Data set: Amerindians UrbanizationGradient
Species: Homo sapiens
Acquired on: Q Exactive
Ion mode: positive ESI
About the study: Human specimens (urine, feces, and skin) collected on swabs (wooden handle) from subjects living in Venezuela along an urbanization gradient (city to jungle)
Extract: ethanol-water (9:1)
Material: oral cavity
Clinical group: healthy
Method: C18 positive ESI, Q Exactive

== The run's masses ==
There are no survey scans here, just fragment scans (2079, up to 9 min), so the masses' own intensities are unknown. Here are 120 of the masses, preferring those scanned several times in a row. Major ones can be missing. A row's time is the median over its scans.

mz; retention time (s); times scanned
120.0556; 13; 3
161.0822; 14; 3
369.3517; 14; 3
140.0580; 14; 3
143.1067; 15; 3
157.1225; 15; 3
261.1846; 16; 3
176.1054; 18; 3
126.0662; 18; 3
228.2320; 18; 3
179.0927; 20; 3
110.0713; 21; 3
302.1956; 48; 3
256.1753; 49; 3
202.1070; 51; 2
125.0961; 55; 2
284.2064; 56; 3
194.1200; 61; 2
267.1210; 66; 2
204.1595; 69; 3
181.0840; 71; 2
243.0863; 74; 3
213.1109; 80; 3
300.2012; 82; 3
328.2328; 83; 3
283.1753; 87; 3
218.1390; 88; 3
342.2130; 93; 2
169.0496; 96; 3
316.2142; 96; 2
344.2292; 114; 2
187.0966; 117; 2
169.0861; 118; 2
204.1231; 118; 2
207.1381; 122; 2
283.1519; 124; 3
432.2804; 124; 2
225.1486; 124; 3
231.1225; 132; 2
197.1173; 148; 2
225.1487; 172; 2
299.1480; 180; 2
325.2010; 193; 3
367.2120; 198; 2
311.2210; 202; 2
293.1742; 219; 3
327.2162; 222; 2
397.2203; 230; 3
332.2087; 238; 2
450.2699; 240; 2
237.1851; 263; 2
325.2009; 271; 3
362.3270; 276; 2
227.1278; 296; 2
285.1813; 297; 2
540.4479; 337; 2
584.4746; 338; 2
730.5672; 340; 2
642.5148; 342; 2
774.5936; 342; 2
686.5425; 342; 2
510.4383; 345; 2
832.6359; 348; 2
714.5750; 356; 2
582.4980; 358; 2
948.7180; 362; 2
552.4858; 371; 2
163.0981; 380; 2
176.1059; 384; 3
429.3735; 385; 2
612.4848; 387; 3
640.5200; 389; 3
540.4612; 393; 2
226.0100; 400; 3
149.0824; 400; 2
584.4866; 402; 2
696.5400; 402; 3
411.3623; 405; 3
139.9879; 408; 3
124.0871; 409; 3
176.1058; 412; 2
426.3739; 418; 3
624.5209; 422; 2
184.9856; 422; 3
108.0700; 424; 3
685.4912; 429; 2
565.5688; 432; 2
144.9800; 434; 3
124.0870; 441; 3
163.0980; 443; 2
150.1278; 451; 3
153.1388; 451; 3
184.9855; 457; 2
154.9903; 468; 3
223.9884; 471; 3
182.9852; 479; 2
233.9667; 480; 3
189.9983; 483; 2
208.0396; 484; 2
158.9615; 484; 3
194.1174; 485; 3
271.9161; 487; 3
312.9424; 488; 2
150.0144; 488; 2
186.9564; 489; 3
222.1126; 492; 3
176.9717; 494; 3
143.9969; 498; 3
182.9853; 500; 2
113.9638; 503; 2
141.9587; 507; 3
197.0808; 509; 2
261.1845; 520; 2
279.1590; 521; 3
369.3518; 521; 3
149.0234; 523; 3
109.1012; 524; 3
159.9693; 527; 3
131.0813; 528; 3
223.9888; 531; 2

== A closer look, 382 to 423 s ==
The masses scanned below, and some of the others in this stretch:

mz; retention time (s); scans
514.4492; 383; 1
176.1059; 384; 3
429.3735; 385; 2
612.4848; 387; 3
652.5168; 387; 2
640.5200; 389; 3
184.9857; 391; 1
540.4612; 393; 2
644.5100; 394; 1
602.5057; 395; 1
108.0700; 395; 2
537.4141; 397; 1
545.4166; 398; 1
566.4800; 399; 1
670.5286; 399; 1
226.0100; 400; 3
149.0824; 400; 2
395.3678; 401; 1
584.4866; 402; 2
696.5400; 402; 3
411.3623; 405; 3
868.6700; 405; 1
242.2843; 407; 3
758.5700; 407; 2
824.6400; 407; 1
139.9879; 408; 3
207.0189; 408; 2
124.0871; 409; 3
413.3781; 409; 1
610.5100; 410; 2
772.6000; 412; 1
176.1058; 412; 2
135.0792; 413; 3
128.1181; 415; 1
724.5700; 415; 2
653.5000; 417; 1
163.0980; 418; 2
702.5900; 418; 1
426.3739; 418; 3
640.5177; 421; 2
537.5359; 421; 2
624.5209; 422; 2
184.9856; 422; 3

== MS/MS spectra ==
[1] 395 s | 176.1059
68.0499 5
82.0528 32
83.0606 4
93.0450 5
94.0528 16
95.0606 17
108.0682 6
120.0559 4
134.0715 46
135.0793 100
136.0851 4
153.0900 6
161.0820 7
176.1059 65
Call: Formula: undetermined. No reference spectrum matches.

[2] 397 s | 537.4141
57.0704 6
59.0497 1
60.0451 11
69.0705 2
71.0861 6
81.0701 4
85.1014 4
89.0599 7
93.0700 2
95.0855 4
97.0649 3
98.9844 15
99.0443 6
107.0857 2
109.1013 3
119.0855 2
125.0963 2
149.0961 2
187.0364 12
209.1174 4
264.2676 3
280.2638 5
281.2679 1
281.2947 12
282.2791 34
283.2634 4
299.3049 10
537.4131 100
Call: By mass alone: 109.1013 C8H13+, 107.0857 C8H11+, 95.0855 C7H11+, 93.0700 C7H9+, 89.0599 C4H9O2+, 85.1014 C6H13+, 81.0701 C6H9+, 71.0861 C5H11+, 69.0705 C5H9+, 60.0451 C2H6NO+, 57.0704 C4H9+. Commonly read as 89.0599 (polyethylene glycol unit), though other structures fit. Formula: undetermined. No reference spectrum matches.

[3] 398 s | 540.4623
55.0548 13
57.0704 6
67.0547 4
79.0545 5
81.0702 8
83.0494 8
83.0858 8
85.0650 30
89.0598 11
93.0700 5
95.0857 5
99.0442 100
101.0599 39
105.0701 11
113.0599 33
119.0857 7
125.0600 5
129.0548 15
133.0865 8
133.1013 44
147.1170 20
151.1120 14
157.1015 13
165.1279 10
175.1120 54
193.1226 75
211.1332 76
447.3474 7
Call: Best ion formula, uncertain: C32H62NO5+. (p = 0.58).
Peak assignments: 55.0548: C4H7+; 57.0704: C4H9+; 67.0547: C5H7+; 79.0545: C6H7+; 81.0702: C6H9+; 83.0494: C5H7O+; 83.0858: C6H11+; 85.0650: C5H9O+; 93.0700: C7H9+; 95.0857: C7H11+; 99.0442: C5H7O2+; 101.0599: C5H9O2+; 105.0701: C8H9+; 113.0599: C6H9O2+; 119.0857: C9H11+; 125.0600: C7H9O2+; 129.0548: C6H9O3+; 133.1013: C10H13+; 147.1170: C11H15+; 151.1120: C10H15O+; 157.1015: C12H13+; 165.1279: C11H17O+; 175.1120: C12H15O+; 193.1226: C12H17O2+; 211.1332: C12H19O3+

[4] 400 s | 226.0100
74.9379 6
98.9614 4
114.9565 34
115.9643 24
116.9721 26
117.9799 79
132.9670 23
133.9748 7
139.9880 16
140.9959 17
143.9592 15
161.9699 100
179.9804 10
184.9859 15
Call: Likely inorganic or metal-containing ion. (p = 0.80)

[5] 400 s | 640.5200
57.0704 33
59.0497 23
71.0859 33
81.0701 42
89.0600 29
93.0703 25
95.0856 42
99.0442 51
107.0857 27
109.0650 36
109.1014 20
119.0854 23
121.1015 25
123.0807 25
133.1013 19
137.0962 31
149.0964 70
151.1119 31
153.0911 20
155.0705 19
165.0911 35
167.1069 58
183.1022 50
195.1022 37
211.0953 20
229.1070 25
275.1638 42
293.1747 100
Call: By mass alone: 133.1013 C10H13+, 119.0854 C9H11+, 109.1014 C8H13+, 107.0857 C8H11+, 95.0856 C7H11+, 93.0703 C7H9+, 89.0600 C4H9O2+, 81.0701 C6H9+, 71.0859 C5H11+, 59.0497 C3H7O+, 57.0704 C4H9+. Commonly read as 89.0600 (polyethylene glycol unit), though other structures fit. Formula: undetermined. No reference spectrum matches.

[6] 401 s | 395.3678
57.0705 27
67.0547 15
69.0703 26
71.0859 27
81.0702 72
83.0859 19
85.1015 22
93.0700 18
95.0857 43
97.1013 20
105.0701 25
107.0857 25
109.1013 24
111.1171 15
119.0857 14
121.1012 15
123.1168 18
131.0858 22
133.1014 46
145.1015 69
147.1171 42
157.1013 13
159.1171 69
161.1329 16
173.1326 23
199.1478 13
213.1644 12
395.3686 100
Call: Ion C29H47+, likely [M+H-2H2O]+ of C29H50O2; structure open. (p = 0.86). Class: Steroids and steroid derivatives.
Peak assignments: 57.0705: C4H9+; 67.0547: C5H7+; 69.0703: C5H9+; 71.0859: C5H11+; 81.0702: C6H9+; 83.0859: C6H11+; 85.1015: C6H13+; 93.0700: C7H9+; 95.0857: C7H11+; 97.1013: C7H13+; 105.0701: C8H9+; 107.0857: C8H11+; 109.1013: C8H13+; 111.1171: C8H15+; 119.0857: C9H11+; 123.1168: C9H15+; 131.0858: C10H11+; 133.1014: C10H13+; 145.1015: C11H13+; 147.1171: C11H15+; 157.1013: C12H13+; 159.1171: C12H15+; 161.1329: C12H17+; 173.1326: C13H17+; 199.1478: C15H19+; 213.1644: C16H21+; 395.3686: precursor

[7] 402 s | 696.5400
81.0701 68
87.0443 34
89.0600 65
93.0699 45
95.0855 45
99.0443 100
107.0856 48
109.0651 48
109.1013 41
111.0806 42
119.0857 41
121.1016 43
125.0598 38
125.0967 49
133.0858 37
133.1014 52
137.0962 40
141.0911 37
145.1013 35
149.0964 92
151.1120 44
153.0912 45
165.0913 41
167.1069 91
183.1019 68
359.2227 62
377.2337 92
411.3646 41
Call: Formula candidates: C40H74NO8+ 0.54. Top candidate: [M+H]+ of C40H73NO8. Assuming C40H74NO8+: peaks explained: 377.2337 C22H33O5+, 359.2227 C22H31O4+, 183.1019 C10H15O3+, 167.1069 C10H15O2+, 165.0913 C10H13O2+, 153.0912 C9H13O2+, 151.1120 C10H15O+, 149.0964 C10H13O+, 145.1013 C11H13+, 141.0911 C8H13O2+, 137.0962 C9H13O+, 133.1014 C10H13+, 125.0598 C7H9O2+, 119.0857 C9H11+, 111.0806 C7H11O+, 109.1013 C8H13+, 109.0651 C7H9O+, 107.0856 C8H11+, 99.0443 C5H7O2+, 95.0855 C7H11+, 93.0699 C7H9+, 87.0443 C4H7O2+, 81.0701 C6H9+. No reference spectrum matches.

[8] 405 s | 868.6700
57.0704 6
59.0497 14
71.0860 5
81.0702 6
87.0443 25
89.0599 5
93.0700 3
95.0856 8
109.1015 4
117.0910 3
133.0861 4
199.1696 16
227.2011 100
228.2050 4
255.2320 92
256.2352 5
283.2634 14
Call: Ion C46H94NO13+, likely [M+NH4]+ of C46H90O13; structure open. (p = 0.89). Class: Glycerolipids.
Peak assignments: 57.0704: C4H9+; 59.0497: C3H7O+; 71.0860: C5H11+; 81.0702: C6H9+; 87.0443: C4H7O2+; 95.0856: C7H11+; 109.1015: C8H13+; 199.1696: C12H23O2+; 227.2011: C14H27O2+; 255.2320: C16H31O2+; 283.2634: C18H35O2+
Candidates for C46H90O13 [M+NH4]+, with the chance of each: 0.22 CCCCCCCCCCCCCC(=O)OCCOCCOCCOCCOCCOCCOCCOCCOCCOCCOC(=O)CCCCCCCCCCC (in silico); 0.78 none of these

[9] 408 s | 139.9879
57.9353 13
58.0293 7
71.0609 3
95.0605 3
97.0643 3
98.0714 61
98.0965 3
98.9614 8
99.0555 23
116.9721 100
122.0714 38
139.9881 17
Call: Likely inorganic or metal-containing ion. This scan alone may not settle the call. (p = 0.78)

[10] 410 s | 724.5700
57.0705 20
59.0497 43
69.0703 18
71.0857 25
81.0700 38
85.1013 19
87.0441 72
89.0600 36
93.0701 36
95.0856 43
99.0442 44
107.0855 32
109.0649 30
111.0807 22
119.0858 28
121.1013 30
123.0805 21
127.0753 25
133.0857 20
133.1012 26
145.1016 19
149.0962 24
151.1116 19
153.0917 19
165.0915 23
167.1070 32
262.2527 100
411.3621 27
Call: A weak lead: HexCer 36:3;O2, C42H77NO8, [M+H]+. (p = 0.60).
Peak assignments: 57.0705: C4H9+; 59.0497: C3H7O+; 69.0703: C5H9+; 71.0857: C5H11+; 81.0700: C6H9+; 85.1013: C6H13+; 87.0441: C4H7O2+; 93.0701: C7H9+; 95.0856: C7H11+; 99.0442: C5H7O2+; 107.0855: C8H11+; 109.0649: C7H9O+; 111.0807: C7H11O+; 119.0858: C9H11+; 123.0805: C8H11O+; 127.0753: C7H11O2+; 133.1012: C10H13+; 145.1016: C11H13+; 149.0962: C10H13O+; 151.1116: C10H15O+; 153.0917: C9H13O2+; 165.0915: C10H13O2+; 167.1070: C10H15O2+; 262.2527: C18H32N+

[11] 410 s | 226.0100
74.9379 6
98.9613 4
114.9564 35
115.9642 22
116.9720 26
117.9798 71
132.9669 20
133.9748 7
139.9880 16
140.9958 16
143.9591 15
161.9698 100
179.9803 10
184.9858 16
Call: Likely inorganic or metal-containing ion. (p = 0.80)

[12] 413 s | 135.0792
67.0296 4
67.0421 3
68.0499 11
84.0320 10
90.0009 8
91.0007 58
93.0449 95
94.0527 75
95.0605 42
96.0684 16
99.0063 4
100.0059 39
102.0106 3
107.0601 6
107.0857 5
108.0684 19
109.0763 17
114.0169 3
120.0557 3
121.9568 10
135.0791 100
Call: Precursor loses HCN to 108.0684. By mass alone: 107.0601 C6H7N2+, 95.0605 C5H7N2+, 93.0449 C5H5N2+, 68.0499 C4H6N+. Formula: undetermined. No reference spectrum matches.

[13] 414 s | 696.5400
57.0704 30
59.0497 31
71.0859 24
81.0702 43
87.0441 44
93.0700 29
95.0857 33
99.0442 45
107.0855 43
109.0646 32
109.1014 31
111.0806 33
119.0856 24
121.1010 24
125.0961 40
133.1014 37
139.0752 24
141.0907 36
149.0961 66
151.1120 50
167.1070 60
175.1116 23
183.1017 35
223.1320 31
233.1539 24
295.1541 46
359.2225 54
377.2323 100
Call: Formula candidates: C40H74NO8+ 0.58. Top candidate: [M+H]+ of C40H73NO8. Assuming C40H74NO8+: assigned product ions: 377.2323 C22H33O5+, 359.2225 C22H31O4+, 295.1541 C16H23O5+, 233.1539 C15H21O2+, 223.1320 C13H19O3+, 183.1017 C10H15O3+, 175.1116 C12H15O+, 167.1070 C10H15O2+, 151.1120 C10H15O+, 149.0961 C10H13O+, 141.0907 C8H13O2+, 139.0752 C8H11O2+, 133.1014 C10H13+, 119.0856 C9H11+, 111.0806 C7H11O+, 109.1014 C8H13+, 109.0646 C7H9O+, 107.0855 C8H11+, 99.0442 C5H7O2+, 95.0857 C7H11+, 93.0700 C7H9+, 87.0441 C4H7O2+, 81.0702 C6H9+, 71.0859 C5H11+, 59.0497 C3H7O+, 57.0704 C4H9+. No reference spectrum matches.

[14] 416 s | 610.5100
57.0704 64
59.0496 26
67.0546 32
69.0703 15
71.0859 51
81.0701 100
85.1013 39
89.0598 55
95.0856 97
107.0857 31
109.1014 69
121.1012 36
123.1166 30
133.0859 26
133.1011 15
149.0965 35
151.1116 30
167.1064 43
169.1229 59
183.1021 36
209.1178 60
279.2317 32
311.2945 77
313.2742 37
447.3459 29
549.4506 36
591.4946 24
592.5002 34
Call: Best ion formula, uncertain: C37H69O6+.

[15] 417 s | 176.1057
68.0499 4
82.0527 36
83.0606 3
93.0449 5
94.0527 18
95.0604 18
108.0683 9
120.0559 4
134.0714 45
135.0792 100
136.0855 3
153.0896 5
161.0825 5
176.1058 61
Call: Best ion formula, uncertain: C9H15NNaO+. Another ion of the same compound would help confirm this. (p = 0.68).
Peak assignments: 68.0499: C4H6N+; 135.0792: C7H12NaO+ loss of C2H3N; 176.1058: precursor

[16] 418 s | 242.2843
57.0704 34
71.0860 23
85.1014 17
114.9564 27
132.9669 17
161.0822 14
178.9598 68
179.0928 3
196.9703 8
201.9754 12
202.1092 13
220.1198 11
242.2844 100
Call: Ion formula C16H36N+; adduct and structure open.

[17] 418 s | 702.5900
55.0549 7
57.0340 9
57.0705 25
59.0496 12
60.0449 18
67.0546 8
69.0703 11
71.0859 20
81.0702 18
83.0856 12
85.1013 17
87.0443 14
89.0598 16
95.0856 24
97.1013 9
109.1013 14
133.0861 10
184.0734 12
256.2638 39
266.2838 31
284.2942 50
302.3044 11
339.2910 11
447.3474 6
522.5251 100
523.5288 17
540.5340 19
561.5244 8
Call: Probably HexCer 34:0;O2, C40H79NO8, as [M+H]+. (p = 0.87).
Peak assignments: 55.0549: C4H7+; 57.0340: C3H5O+; 57.0705: C4H9+; 59.0496: C3H7O+; 60.0449: C2H6NO+; 67.0546: C5H7+; 69.0703: C5H9+; 71.0859: C5H11+; 81.0702: C6H9+; 83.0856: C6H11+; 85.1013: C6H13+; 87.0443: C4H7O2+; 95.0856: C7H11+; 97.1013: C7H13+; 109.1013: C8H13+; 256.2638: C16H34NO+; 266.2838: C18H36N+; 284.2942: C18H38NO+; 302.3044: C18H40NO2+; 339.2910: C21H39O3+; 522.5251: C34H68NO2+; 540.5340: C34H70NO3+; 561.5244: C37H69O3+

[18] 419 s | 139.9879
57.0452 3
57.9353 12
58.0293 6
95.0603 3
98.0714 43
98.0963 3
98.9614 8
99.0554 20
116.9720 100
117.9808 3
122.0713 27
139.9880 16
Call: Likely inorganic or metal-containing ion. This scan alone may not settle the call. (p = 0.78)

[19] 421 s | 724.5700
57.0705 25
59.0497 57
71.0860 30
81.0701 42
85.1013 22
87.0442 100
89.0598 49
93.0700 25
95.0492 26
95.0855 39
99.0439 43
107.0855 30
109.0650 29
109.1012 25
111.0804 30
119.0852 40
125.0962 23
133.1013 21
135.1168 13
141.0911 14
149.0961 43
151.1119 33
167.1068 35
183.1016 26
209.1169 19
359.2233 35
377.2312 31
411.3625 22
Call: Comes out with scan 17, and together they fit one molecule, C40H79NO8, as [M+H]+ there and [M+Na]+ here. Going by this scan only: Best ion formula, uncertain: C42H78NO8+. This scan alone may not settle the call. (p = 0.81).
Peak assignments: 57.0705: C4H9+; 59.0497: C3H7O+; 71.0860: C5H11+; 81.0701: C6H9+; 85.1013: C6H13+; 87.0442: C4H7O2+; 93.0700: C7H9+; 95.0492: C6H7O+; 95.0855: C7H11+; 99.0439: C5H7O2+; 107.0855: C8H11+; 109.0650: C7H9O+; 109.1012: C8H13+; 111.0804: C7H11O+; 119.0852: C9H11+; 133.1013: C10H13+; 135.1168: C10H15+; 141.0911: C8H13O2+; 149.0961: C10H13O+; 151.1119: C10H15O+; 167.1068: C10H15O2+; 183.1016: C10H15O3+; 209.1169: C12H17O3+; 359.2233: C22H31O4+; 377.2312: C22H33O5+

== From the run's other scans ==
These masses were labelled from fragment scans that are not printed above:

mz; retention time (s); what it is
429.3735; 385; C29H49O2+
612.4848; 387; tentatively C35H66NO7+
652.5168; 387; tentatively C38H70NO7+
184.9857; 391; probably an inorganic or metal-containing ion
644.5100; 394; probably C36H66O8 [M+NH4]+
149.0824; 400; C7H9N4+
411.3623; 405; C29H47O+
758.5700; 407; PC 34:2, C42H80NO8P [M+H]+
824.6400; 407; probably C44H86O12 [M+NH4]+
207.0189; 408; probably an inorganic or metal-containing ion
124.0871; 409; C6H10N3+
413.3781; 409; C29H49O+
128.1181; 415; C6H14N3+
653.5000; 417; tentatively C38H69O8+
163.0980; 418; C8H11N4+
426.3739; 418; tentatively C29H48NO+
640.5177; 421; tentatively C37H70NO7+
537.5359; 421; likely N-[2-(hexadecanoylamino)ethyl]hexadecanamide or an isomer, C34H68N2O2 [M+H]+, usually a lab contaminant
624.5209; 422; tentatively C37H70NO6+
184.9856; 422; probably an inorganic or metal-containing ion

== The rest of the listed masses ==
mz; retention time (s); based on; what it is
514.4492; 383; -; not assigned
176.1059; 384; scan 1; not assigned
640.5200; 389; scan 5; not assigned
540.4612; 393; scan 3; tentatively C32H62NO5+
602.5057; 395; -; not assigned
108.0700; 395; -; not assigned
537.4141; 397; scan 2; not assigned
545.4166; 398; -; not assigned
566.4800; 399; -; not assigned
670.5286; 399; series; probably an ethoxylated polymer, one of a series with steps of C2H4O
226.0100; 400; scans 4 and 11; probably an inorganic or metal-containing ion
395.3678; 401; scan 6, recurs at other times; probably C29H50O2 [M+H-2H2O]+ (perhaps background, or a peak's tail)
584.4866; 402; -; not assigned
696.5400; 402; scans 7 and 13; not assigned
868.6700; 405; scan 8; probably C46H90O13 [M+NH4]+
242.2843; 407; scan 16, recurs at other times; probably C16H36N+ (perhaps background, or a peak's tail)
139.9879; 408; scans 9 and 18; probably an inorganic or metal-containing ion
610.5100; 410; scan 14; perhaps an isotope peak of C37H69O6+
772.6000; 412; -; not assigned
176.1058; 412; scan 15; tentatively C9H15NNaO+
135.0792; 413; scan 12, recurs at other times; not assigned (perhaps background, or a peak's tail)
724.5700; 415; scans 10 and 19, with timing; tentatively HexCer 36:3;O2, C42H77NO8 [M+H]+, though it may just be [M+Na]+ of the molecule that gives 702.5900 (likely HexCer 34:0;O2)
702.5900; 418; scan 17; likely HexCer 34:0;O2, C40H79NO8 [M+H]+